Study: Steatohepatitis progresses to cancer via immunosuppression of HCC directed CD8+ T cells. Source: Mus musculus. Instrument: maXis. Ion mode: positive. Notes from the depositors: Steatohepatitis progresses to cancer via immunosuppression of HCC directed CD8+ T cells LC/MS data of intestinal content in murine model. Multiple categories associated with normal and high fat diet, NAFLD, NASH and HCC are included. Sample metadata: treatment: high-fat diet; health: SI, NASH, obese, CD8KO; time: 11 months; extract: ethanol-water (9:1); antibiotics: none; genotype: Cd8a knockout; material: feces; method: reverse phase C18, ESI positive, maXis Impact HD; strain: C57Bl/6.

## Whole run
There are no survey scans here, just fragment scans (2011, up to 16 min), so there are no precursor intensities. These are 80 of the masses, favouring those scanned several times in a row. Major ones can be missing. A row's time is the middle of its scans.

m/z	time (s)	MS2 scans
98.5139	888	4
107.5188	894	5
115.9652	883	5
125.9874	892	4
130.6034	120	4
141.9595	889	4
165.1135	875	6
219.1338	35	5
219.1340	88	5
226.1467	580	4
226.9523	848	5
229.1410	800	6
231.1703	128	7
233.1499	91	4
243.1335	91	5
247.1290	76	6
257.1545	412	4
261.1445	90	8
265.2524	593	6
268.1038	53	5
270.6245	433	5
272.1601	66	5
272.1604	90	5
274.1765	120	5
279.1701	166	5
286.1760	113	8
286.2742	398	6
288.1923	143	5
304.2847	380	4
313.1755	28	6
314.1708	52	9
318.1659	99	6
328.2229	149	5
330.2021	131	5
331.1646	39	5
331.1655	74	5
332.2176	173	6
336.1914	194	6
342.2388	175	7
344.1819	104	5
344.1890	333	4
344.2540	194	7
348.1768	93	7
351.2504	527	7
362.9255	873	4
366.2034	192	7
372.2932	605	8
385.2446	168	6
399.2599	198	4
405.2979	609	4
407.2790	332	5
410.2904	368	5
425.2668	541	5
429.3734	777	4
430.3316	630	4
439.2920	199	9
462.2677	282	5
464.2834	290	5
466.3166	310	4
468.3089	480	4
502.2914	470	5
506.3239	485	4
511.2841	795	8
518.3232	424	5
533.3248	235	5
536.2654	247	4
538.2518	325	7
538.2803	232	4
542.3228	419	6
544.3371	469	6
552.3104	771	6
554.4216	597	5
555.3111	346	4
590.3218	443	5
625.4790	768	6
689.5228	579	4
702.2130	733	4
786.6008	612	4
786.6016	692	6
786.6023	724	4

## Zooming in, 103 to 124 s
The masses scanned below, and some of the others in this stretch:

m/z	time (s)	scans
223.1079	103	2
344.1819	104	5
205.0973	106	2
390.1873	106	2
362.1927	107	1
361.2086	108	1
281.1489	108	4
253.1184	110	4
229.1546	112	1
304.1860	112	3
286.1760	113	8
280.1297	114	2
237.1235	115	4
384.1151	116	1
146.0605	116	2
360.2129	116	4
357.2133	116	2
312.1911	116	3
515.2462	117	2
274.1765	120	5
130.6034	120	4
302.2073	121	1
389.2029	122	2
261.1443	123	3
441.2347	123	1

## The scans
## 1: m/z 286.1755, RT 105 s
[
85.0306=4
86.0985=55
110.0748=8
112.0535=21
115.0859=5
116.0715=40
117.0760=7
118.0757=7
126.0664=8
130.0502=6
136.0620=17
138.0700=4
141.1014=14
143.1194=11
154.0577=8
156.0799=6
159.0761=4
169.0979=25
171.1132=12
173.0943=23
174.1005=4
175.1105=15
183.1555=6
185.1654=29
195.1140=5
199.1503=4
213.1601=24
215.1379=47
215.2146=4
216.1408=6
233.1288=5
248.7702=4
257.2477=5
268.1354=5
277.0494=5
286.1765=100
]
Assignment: Ion C13H24N3O4+, likely [M+H]+ of C13H23N3O4; structure open.

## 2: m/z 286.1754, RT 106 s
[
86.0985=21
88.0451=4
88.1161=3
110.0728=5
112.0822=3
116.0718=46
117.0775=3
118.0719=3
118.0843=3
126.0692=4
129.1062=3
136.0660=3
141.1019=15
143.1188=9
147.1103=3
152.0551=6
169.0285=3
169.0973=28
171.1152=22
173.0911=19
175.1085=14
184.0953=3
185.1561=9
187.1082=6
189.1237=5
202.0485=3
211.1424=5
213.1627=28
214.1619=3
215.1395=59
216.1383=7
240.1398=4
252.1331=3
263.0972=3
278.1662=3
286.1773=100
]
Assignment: Ion C13H24N3O4+, likely [M+H]+ of C13H23N3O4; structure open. (p = 0.90).
Peak assignments: 286.1773 = C13H24N3O4+ (precursor) | 215.1395 = C10H19N2O3+ (loss of C3H5NO) | 189.1237 = C8H17N2O3+ (loss of C5H7NO) | 187.1082 = C8H15N2O3+ (loss of C5H9NO) | 175.1085 = C7H15N2O3+ | 169.0973 = C8H13N2O2+ | 143.1188 = C7H15N2O+ | 141.1019 = C7H13N2O+ | 116.0718 = C5H10NO2+

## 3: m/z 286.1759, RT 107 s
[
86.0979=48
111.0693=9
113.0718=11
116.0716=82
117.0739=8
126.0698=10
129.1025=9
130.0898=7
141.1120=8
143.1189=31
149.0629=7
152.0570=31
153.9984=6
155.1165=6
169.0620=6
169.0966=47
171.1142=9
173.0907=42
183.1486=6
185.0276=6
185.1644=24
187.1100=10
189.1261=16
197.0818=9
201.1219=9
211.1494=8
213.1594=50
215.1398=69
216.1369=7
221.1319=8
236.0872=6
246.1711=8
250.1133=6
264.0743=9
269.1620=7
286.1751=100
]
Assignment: Fragments with one fitting formula: 143.1189 C7H15N2O+, 116.0716 C5H10NO2+, 113.0718 C5H9N2O+. Formula candidates: C13H24N3O4+, score 0.10. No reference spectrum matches.

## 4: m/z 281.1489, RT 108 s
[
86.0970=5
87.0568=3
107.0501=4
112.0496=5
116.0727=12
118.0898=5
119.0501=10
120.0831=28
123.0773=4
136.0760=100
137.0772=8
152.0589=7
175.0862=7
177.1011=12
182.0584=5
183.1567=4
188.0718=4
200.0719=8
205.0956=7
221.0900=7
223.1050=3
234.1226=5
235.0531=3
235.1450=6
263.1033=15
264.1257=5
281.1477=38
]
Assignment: [M+H]+ of C14H20N2O4; a weak lead is Tyrosyl-Valine, CC(C)C(NC(=O)C(N)Cc1ccc(O)cc1)C(=O)O or something close to it. (p = 0.61). Class: Carboxylic acids and derivatives.
Peak assignments: 281.1477 = C14H21N2O4+ (precursor) | 235.1450 = C13H19N2O2+ (loss of CH2O2) | 200.0719 = C12H10NO2+ | 136.0760 = C8H10NO+ | 119.0501 = C8H7O+ | 107.0501 = C7H7O+ | 86.0970 = C5H12N+

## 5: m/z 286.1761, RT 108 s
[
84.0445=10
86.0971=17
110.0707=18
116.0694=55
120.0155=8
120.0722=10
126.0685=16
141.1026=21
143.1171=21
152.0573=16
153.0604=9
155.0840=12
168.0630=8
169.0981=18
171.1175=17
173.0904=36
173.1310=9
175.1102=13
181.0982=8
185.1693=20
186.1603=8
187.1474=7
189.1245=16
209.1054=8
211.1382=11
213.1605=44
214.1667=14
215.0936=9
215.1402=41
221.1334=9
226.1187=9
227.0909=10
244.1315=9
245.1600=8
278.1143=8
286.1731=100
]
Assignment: Fragments with one fitting formula: 86.0971 C5H12N+, 84.0445 C4H6NO+. Often a marker: 86.0971 (leucine or isoleucine immonium), 84.0445 (glutamate or glutamine fragment); isomers are possible. Formula: undetermined. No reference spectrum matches.

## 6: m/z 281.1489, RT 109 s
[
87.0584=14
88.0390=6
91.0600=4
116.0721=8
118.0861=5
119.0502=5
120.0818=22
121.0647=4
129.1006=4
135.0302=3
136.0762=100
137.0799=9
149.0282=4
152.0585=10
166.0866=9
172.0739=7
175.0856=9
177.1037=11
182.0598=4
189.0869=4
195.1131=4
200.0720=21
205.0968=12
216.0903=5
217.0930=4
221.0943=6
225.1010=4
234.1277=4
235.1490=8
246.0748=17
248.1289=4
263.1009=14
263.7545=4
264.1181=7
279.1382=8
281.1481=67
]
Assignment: Fragments with one fitting formula: 120.0818 C8H10N+, 118.0861 C5H12NO2+, 88.0390 C3H6NO2+. Often a marker: 120.0818 (phenylalanine immonium); isomers are possible. Formula candidates: C14H21N2O4+, score 0.22. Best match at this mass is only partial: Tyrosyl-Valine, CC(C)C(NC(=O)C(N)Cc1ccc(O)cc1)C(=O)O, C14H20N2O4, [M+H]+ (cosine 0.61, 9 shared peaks). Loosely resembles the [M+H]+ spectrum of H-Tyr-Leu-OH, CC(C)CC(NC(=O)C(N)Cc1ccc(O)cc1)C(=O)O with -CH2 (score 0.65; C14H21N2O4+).

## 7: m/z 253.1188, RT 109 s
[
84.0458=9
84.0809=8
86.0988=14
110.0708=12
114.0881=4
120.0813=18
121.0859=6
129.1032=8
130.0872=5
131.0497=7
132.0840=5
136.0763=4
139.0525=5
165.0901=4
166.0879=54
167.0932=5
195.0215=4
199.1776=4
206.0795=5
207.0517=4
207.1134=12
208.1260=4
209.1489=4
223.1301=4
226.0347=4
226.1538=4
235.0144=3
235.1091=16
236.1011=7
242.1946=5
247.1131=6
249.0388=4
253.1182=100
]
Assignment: [M+H]+ of C12H16N2O4; a weak lead is Ser-phe, NC(CO)C(=O)NC(Cc1ccccc1)C(=O)O or something close to it. A better scan would help confirm this. (p = 0.69).
Candidates for C12H16N2O4 [M+H]+, with the chance of each: Ser-phe, NC(CO)C(=O)NC(Cc1ccccc1)C(=O)O 0.20 | none of these 0.80
Peak assignments: 253.1182 = C12H17N2O4+ (precursor) | 235.1091 = C12H15N2O3+ (loss of H2O) | 207.1134 = C11H15N2O2+ (loss of CH2O2) | 166.0879 = C9H12NO2+ (loss of C3H5NO2) | 136.0763 = C8H10NO+ | 131.0497 = C9H7O+ | 130.0872 = C6H12NO2+ | 129.1032 = C6H13N2O+ | 120.0813 = C8H10N+ | 84.0809 = C5H10N+

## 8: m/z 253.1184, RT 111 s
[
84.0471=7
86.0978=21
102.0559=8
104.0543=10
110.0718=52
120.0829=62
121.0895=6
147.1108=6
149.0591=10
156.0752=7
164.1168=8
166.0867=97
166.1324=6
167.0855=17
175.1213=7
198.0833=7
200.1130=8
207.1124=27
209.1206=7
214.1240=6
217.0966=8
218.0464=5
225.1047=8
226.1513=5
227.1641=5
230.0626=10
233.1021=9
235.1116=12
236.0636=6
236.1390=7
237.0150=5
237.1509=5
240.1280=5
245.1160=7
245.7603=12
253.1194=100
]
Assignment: Likely Ser-phe, NC(CO)C(=O)NC(Cc1ccccc1)C(=O)O or a close isomer (C12H16N2O4, [M+H]+).

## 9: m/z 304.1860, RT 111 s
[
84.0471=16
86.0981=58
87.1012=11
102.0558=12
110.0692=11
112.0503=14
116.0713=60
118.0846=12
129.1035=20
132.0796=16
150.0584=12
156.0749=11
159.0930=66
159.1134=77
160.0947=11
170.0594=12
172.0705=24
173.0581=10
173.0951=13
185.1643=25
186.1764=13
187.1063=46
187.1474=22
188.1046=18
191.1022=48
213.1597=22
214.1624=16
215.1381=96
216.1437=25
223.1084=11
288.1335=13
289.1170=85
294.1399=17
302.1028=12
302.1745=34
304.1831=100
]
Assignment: Fragments with one fitting formula: 129.1035 C6H13N2O+, 116.0713 C5H10NO2+, 112.0503 C4H6N3O+, 102.0558 C4H8NO2+. Formula: undetermined. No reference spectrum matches.

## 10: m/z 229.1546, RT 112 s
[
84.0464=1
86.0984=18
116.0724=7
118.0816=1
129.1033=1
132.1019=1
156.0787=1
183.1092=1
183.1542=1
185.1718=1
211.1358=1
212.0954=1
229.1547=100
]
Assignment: Ion formula C11H21N2O3+; adduct and structure open. A better scan would help confirm this.

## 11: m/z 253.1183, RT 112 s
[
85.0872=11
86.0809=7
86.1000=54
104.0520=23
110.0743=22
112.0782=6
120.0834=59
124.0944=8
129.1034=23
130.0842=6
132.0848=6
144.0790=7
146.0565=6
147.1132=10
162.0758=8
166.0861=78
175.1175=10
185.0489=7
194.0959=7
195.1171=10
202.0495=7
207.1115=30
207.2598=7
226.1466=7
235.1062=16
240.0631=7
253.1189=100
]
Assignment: Ion formula C12H17N2O4+; adduct and structure open. A better scan would help confirm this.

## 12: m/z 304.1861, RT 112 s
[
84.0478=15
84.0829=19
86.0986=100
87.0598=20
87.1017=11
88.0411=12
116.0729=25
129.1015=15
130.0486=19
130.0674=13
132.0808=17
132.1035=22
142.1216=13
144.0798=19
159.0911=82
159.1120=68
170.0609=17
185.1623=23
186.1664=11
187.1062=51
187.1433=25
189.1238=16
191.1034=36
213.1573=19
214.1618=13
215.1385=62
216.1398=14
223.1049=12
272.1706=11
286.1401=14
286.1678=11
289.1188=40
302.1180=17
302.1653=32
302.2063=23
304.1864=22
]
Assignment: Best ion formula, uncertain: C13H26N3O5+. A better scan would help confirm this.

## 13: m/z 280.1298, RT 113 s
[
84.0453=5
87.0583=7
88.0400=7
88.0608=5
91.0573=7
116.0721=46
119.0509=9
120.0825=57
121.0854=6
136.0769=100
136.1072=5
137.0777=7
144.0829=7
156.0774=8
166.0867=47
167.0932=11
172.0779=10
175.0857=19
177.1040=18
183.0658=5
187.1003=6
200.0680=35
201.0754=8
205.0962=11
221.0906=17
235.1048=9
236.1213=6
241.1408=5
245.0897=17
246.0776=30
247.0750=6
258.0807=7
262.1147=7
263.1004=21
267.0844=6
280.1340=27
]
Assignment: Best ion formula, uncertain: C13H18N3O4+. A better scan would help confirm this.

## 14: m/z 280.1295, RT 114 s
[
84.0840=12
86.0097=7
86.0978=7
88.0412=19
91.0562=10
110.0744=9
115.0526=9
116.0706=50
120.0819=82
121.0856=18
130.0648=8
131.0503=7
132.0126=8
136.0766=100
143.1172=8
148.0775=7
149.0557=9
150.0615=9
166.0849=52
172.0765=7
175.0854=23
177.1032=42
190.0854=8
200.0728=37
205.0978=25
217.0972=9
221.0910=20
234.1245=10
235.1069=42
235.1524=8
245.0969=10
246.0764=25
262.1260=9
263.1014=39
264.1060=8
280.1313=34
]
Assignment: Ion C13H18N3O4+, likely [M+H]+ of C13H17N3O4; structure open. (p = 0.93). Class: Carboxylic acids and derivatives.
Peak assignments: 280.1313 = C13H18N3O4+ (precursor) | 234.1245 = C12H16N3O2+ (loss of CH2O2) | 217.0972 = C12H13N2O2+ (loss of CH5NO2) | 205.0978 = C11H13N2O2+ (loss of C2H5NO2) | 177.1032 = C10H13N2O+ | 172.0765 = C11H10NO+ | 149.0557 = C4H9N2O4+ | 136.0766 = C8H10NO+ | 131.0503 = C9H7O+ | 130.0648 = C9H8N+ | 120.0819 = C8H10N+ | 116.0706 = C5H10NO2+

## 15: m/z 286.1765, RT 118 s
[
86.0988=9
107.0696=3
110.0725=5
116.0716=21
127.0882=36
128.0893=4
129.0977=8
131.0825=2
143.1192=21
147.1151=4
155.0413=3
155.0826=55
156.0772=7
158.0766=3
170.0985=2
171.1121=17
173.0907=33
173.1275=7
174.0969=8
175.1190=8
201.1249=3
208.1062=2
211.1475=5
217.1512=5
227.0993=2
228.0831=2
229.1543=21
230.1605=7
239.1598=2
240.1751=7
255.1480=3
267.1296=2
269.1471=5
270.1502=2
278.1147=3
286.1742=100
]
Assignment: Fragments with one fitting formula: 156.0772 C6H10N3O2+, 143.1192 C7H15N2O+, 116.0716 C5H10NO2+. Formula: undetermined. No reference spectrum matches.

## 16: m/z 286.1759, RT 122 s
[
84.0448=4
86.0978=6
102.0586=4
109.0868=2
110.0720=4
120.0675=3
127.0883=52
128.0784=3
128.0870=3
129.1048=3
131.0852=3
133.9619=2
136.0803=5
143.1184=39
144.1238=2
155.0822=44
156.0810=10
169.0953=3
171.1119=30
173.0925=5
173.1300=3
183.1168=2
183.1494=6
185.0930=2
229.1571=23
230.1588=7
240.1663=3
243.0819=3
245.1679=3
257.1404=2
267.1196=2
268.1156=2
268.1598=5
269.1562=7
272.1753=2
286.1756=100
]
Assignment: Ion formula C13H24N3O4+; adduct and structure open. A better scan would help confirm this.

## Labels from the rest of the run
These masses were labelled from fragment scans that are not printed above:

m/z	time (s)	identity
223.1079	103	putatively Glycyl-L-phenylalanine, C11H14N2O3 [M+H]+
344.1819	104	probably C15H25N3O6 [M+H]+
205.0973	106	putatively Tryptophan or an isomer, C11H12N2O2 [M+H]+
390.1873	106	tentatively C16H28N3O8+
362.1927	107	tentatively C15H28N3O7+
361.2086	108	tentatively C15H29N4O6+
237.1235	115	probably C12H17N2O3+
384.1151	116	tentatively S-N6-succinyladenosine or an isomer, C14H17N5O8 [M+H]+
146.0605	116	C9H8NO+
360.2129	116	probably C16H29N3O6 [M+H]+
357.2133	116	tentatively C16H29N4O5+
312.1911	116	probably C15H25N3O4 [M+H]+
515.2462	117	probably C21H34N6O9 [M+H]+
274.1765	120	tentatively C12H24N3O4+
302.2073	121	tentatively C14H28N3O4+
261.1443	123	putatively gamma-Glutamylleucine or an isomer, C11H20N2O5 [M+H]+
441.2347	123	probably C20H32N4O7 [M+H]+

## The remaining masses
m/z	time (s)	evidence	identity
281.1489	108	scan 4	tentatively Tyrosyl-Valine or an isomer, C14H20N2O4 [M+H]+
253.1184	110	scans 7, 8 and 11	likely Ser-phe or an isomer, C12H16N2O4 [M+H]+
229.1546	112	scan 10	probably C11H21N2O3+
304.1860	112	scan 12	tentatively C13H26N3O5+
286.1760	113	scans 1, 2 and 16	probably C13H23N3O4 [M+H]+
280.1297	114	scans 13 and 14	probably C13H17N3O4 [M+H]+
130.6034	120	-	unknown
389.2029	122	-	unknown